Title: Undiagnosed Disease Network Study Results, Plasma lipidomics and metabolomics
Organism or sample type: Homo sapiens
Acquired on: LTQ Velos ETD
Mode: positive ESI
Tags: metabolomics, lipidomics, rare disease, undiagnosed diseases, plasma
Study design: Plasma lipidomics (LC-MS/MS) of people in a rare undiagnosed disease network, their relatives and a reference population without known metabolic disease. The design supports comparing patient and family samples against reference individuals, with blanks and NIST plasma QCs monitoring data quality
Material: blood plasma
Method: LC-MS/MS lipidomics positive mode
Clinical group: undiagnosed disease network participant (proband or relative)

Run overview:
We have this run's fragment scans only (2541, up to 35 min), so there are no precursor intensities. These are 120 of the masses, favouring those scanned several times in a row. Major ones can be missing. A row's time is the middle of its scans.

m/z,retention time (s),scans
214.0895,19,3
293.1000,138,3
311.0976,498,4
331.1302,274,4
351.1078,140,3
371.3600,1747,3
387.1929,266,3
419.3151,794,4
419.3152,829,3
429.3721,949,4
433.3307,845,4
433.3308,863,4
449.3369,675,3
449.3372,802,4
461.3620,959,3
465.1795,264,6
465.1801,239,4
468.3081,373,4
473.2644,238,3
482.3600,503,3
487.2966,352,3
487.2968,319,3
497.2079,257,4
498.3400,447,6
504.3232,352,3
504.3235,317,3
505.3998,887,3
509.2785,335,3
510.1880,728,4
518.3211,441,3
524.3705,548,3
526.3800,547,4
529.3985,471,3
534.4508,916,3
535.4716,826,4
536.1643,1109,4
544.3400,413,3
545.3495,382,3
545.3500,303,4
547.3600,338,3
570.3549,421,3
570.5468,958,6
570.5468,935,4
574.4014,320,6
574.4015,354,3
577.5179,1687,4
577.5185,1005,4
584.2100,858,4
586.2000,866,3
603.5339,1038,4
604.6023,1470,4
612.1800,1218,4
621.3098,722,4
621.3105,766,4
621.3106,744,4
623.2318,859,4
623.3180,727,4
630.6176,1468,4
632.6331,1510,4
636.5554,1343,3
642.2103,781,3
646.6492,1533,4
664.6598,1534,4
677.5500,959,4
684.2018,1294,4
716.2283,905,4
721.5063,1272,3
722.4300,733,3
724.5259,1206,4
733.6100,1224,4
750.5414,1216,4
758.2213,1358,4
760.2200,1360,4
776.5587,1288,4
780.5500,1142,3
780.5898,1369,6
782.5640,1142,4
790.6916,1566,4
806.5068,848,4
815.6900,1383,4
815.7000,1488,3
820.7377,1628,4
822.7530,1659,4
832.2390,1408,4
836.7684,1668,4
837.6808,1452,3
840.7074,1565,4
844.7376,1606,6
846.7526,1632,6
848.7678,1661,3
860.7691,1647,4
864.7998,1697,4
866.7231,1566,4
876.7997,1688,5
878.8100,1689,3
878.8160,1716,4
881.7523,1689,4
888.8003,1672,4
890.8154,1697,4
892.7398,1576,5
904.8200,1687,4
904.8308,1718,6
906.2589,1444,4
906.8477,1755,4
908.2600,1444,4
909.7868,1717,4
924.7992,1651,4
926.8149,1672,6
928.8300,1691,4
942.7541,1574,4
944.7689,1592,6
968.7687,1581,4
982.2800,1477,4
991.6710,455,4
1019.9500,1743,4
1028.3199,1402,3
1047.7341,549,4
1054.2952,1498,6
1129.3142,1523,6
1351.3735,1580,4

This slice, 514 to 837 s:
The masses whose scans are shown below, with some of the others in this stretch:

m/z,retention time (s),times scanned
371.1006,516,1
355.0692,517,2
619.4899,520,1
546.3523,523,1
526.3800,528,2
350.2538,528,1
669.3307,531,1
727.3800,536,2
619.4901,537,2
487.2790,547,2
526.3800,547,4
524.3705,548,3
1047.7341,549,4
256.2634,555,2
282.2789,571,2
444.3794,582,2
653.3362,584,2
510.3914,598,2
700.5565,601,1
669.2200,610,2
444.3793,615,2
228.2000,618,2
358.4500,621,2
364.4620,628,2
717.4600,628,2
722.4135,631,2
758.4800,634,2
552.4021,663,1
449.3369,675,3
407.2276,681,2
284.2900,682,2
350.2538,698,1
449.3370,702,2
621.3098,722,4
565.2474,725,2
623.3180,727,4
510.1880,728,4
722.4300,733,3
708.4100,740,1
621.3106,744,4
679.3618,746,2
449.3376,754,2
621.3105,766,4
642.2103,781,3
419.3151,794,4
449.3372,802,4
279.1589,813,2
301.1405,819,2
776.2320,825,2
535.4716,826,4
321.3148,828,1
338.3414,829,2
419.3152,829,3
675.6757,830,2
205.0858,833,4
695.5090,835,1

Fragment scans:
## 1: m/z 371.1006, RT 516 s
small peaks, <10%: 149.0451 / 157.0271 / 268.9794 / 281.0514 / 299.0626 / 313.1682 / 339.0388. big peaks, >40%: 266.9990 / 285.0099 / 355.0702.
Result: Likely siloxane background ion. A better scan would help confirm this. Estimated probability 0.93.

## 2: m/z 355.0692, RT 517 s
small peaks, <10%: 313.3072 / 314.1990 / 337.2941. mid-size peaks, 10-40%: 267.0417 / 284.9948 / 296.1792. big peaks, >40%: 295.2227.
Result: Likely siloxane background ion. A better scan would help confirm this. Estimated probability 0.93.

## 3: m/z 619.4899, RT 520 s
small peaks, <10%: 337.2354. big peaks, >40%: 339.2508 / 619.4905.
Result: Best ion formula, uncertain: C36H68NaO6+. A better scan would help confirm this. Estimated probability 0.82.
Fragment ions: 619.4905: C36H68NaO6+ (precursor) | 339.2508: C18H36NaO4+ | 337.2354: C18H34NaO4+

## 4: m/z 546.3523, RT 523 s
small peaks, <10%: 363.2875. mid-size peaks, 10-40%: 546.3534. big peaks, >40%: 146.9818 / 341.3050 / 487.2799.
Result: Likely the lipid LPC 18:0 (C26H54NO7P, [M+Na]+). Estimated probability 0.74.
Fragment ions: 546.3534: C26H54NNaO7P+ (precursor) | 487.2799: C23H45NaO7P+ loss of C3H9N | 341.3050: C21H41O3+ | 146.9818: C2H5NaO4P+

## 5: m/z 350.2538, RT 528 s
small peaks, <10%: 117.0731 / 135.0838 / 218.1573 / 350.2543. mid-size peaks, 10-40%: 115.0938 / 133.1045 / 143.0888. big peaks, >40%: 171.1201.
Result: Ranked ion formulas (unconfirmed): C18H40NOS2+, score 0.21. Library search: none.

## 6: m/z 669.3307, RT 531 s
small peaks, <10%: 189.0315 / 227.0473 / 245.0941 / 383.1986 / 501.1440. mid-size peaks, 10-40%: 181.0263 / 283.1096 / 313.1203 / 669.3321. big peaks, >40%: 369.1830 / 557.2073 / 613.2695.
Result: Neutral losses: C4H8 to 613.2695. Ranked ion formulas (unconfirmed): C34H55O9P2+, score 0.18. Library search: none.

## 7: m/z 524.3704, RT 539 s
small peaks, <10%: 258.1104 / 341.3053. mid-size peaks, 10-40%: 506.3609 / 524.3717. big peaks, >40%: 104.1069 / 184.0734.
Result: [M+H]+ of LPC 18:0, C26H54NO7P (rule-based lipid annotation).
Fragment ions: 524.3717: C26H55NO7P+ (precursor) | 506.3609: C26H53NO6P+ loss of H2O | 184.0734: C5H15NO4P+ | 104.1069: C5H14NO+

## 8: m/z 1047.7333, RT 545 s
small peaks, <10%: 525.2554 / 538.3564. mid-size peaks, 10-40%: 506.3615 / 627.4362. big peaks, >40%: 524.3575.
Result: Comes out with scan 7, and the two masses fit one molecule, C26H54NO7P, as [M+H]+ there and [2M+H]+ here. The ion is then C52H109N2O14P2+.

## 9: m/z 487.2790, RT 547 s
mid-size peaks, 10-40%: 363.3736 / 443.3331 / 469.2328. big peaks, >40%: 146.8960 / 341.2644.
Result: Best ion formula, uncertain: C23H45NaO7P+. A better scan would help confirm this.

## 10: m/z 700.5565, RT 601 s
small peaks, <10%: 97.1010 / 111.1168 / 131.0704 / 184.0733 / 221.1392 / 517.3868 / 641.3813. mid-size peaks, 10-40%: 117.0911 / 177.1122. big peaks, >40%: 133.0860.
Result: Ion C36H78NO11+, likely [M+NH4]+ of C36H74O11; structure open. Estimated probability 0.99. Class: Organooxygen compounds.
Ranked candidates for C36H74O11 [M+NH4]+: CCCCCCCCCCCCCCCCOCCOCCOCCOCCOCCOCCOCCOCCOCCOCCO: 0.50 | none of these: 0.50
Fragment ions: 177.1122: C8H17O4+ | 133.0860: C6H13O3+ | 117.0911: C6H13O2+ | 111.1168: C8H15+ | 97.1010: C7H13+

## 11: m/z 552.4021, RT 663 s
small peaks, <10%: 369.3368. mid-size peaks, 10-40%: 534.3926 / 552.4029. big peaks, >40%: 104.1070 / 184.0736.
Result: lysophosphatidylcholine; LPC 20:0; C28H58NO7P; [M+H]+.
Fragment ions: 552.4029: C28H59NO7P+ (precursor) | 534.3926: C28H57NO6P+ loss of H2O | 184.0736: C5H15NO4P+ | 104.1070: C5H14NO+

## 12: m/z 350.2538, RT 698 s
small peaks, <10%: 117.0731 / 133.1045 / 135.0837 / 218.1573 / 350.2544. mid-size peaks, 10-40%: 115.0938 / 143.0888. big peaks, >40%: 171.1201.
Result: Ranked ion formulas (unconfirmed): C18H40NOS2+, score 0.16. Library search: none.

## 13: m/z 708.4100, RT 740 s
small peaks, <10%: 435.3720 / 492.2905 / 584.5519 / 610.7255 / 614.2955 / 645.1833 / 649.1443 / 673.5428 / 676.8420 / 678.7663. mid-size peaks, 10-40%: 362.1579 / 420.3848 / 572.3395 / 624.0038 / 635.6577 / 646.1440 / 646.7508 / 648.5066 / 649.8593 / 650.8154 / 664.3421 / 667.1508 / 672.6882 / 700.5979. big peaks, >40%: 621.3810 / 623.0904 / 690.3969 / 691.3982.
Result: Best ion formula, uncertain: C41H58NO9+. Some main peaks are unassigned, so the spectrum may be mixed.

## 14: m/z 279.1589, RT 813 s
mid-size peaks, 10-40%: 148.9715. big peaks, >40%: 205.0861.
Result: The ion is C16H23O4+. Estimated probability 0.92.
Fragment ions: 205.0861: C12H13O3+ loss of C4H10O

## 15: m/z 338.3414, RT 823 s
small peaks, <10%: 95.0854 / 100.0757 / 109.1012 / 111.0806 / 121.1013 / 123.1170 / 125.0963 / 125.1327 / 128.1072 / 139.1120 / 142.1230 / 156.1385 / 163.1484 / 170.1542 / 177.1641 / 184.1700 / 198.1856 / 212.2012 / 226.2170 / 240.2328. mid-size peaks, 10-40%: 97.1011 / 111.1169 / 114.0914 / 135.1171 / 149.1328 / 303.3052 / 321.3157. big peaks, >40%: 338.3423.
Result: C22H43NO, seen as [M+H]+: FA 22:1 amide. The chain is known only by its carbons and double bonds. Compound class: fatty acid amide.
Fragment ions: 338.3423: C22H44NO+ (precursor) | 321.3157: C22H41O+ loss of NH3 | 303.3052: C22H39+ loss of H2O + NH3 | 240.2328: C15H30NO+ loss of C7H14 | 226.2170: C14H28NO+ | 212.2012: C13H26NO+ | 198.1856: C12H24NO+ | 184.1700: C11H22NO+ | 177.1641: C13H21+ | 170.1542: C10H20NO+ | 163.1484: C12H19+ | 156.1385: C9H18NO+ | 149.1328: C11H17+ | 142.1230: C8H16NO+ | 139.1120: C9H15O+ | 135.1171: C10H15+ | 128.1072: C7H14NO+ | 125.1327: C9H17+ | 123.1170: C9H15+ | 121.1013: C9H13+ | 114.0914: C6H12NO+ | 111.1169: C8H15+ | 109.1012: C8H13+ | 97.1011: C7H13+

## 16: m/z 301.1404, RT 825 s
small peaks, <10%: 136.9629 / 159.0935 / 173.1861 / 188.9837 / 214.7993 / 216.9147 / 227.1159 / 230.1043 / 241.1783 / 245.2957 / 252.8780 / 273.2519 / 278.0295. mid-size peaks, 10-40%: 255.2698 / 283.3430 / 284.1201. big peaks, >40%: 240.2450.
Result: Best ion formula, uncertain: C16H22NaO4+. A better scan would help confirm this. Some main peaks are unassigned, so the spectrum may be mixed.

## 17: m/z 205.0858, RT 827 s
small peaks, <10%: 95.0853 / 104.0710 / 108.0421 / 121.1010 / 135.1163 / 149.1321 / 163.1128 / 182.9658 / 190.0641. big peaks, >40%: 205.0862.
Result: The ion is C12H13O3+. A better scan would help confirm this.

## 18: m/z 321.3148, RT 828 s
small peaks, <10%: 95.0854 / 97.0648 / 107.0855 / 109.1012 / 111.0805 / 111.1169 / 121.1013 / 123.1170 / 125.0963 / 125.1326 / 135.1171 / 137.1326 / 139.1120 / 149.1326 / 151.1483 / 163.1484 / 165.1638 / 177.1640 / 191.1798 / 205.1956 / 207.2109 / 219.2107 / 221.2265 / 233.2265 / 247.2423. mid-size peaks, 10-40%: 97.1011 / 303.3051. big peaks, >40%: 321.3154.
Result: Elutes with scan 15, and the two masses fit one molecule, C22H43NO, as [M+H]+ there and [M+H-NH3]+ here. So this ion is probably C22H41O+.
Fragment ions: 321.3154: C22H41O+ (precursor) | 303.3051: C22H39+ loss of H2O | 247.2423: C18H31+ loss of C4H10O | 233.2265: C17H29+ loss of C5H12O | 221.2265: C16H29+ | 219.2107: C16H27+ | 207.2109: C15H27+ | 205.1956: C15H25+ | 191.1798: C14H23+ | 177.1640: C13H21+ | 165.1638: C12H21+ | 163.1484: C12H19+ | 151.1483: C11H19+ | 149.1326: C11H17+ | 139.1120: C9H15O+ | 137.1326: C10H17+ | 135.1171: C10H15+ | 125.1326: C9H17+ | 125.0963: C8H13O+ | 123.1170: C9H15+ | 121.1013: C9H13+ | 111.1169: C8H15+ | 111.0805: C7H11O+ | 109.1012: C8H13+ | 107.0855: C8H11+ | 97.1011: C7H13+ | 97.0648: C6H9O+ | 95.0854: C7H11+

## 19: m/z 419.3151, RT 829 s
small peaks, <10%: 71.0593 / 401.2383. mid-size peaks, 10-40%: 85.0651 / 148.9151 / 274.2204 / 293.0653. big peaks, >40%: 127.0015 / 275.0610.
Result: The ion is C26H43O4+. A better scan would help confirm this. Some main peaks are unassigned, so the spectrum may be mixed.

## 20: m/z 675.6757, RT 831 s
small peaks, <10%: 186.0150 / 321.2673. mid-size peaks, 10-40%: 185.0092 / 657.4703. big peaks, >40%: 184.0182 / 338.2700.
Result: The ion is C44H87N2O2+. A better scan would help confirm this.

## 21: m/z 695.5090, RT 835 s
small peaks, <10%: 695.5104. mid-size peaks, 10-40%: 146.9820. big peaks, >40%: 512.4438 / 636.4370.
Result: Ion C37H73N2NaO6P+, likely [M+Na]+ of C37H73N2O6P; structure open. Estimated probability 0.99. Class: Sphingolipids.
Fragment ions: 695.5104: C37H73N2NaO6P+ (precursor) | 636.4370: C34H64NNaO6P+ loss of C3H9N | 512.4438: C32H59NNaO2+ | 146.9820: C2H5NaO4P+

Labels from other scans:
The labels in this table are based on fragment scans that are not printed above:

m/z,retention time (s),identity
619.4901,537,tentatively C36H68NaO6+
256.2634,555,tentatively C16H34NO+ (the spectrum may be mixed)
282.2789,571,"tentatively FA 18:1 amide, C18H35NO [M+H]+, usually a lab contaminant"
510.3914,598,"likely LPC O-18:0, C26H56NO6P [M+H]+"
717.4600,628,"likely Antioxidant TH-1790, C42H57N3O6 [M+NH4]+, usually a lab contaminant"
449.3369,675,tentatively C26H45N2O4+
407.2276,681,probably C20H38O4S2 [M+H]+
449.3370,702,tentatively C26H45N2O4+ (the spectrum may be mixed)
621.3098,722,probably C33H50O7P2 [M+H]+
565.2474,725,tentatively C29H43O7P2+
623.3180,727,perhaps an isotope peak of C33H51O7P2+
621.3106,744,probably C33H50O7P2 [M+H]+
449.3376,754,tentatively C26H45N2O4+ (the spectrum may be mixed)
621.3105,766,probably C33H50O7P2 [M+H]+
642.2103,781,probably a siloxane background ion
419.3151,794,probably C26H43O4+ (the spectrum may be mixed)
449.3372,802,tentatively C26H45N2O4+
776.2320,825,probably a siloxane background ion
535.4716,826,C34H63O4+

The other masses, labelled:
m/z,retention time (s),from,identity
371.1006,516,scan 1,probably a siloxane background ion
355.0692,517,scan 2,probably a siloxane background ion
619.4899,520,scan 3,tentatively C36H68NaO6+
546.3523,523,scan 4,"likely LPC 18:0, C26H54NO7P [M+Na]+"
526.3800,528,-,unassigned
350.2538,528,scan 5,unassigned
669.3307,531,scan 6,unassigned
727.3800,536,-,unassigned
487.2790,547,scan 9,tentatively C23H45NaO7P+
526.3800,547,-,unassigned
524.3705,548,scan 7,"LPC 18:0, C26H54NO7P [M+H]+"
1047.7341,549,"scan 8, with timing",probably [2M+H]+ of the molecule that gives 524.3705 (LPC 18:0)
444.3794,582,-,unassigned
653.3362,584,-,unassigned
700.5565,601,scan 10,probably C36H74O11 [M+NH4]+
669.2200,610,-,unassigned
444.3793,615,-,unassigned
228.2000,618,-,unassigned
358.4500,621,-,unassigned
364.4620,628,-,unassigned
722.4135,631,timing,"probably [M+Na]+ of the molecule that gives 717.4600 (likely Antioxidant TH-1790), usually a lab contaminant"
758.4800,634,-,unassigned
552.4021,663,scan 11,"LPC 20:0, C28H58NO7P [M+H]+"
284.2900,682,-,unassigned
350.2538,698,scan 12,unassigned
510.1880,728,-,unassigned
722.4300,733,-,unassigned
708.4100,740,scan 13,tentatively C41H58NO9+ (the spectrum may be mixed)
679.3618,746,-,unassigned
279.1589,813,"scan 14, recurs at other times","C16H23O4+ (perhaps background, or a peak's tail)"
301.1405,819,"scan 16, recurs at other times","tentatively C16H22NaO4+ (the spectrum may be mixed) (perhaps background, or a peak's tail)"
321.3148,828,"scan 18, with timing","probably [M+H-NH3]+ of the molecule that gives 338.3414 (putatively FA 22:1 amide), usually a lab contaminant"
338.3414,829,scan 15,"putatively FA 22:1 amide, C22H43NO [M+H]+, usually a lab contaminant"
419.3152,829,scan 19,probably C26H43O4+ (the spectrum may be mixed)
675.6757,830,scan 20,probably C44H87N2O2+
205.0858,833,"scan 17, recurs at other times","probably C12H13O3+ (perhaps background, or a peak's tail)"
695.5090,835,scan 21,probably C37H73N2O6P [M+Na]+

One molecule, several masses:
- At 548 s, 2 masses probably come from one molecule, LPC 18:0 (C26H54NO7P): 524.3705 [M+H]+ and 1047.7341 [2M+H]+.
- At 628 s, 2 masses probably come from one molecule, likely Antioxidant TH-1790 (C42H57N3O6), usually a lab contaminant: 717.4600 [M+NH4]+ and 722.4135 [M+Na]+.
- At 829 s, 2 masses probably come from one molecule, putatively FA 22:1 amide (C22H43NO), usually a lab contaminant: 338.3414 [M+H]+ and 321.3148 [M+H-NH3]+.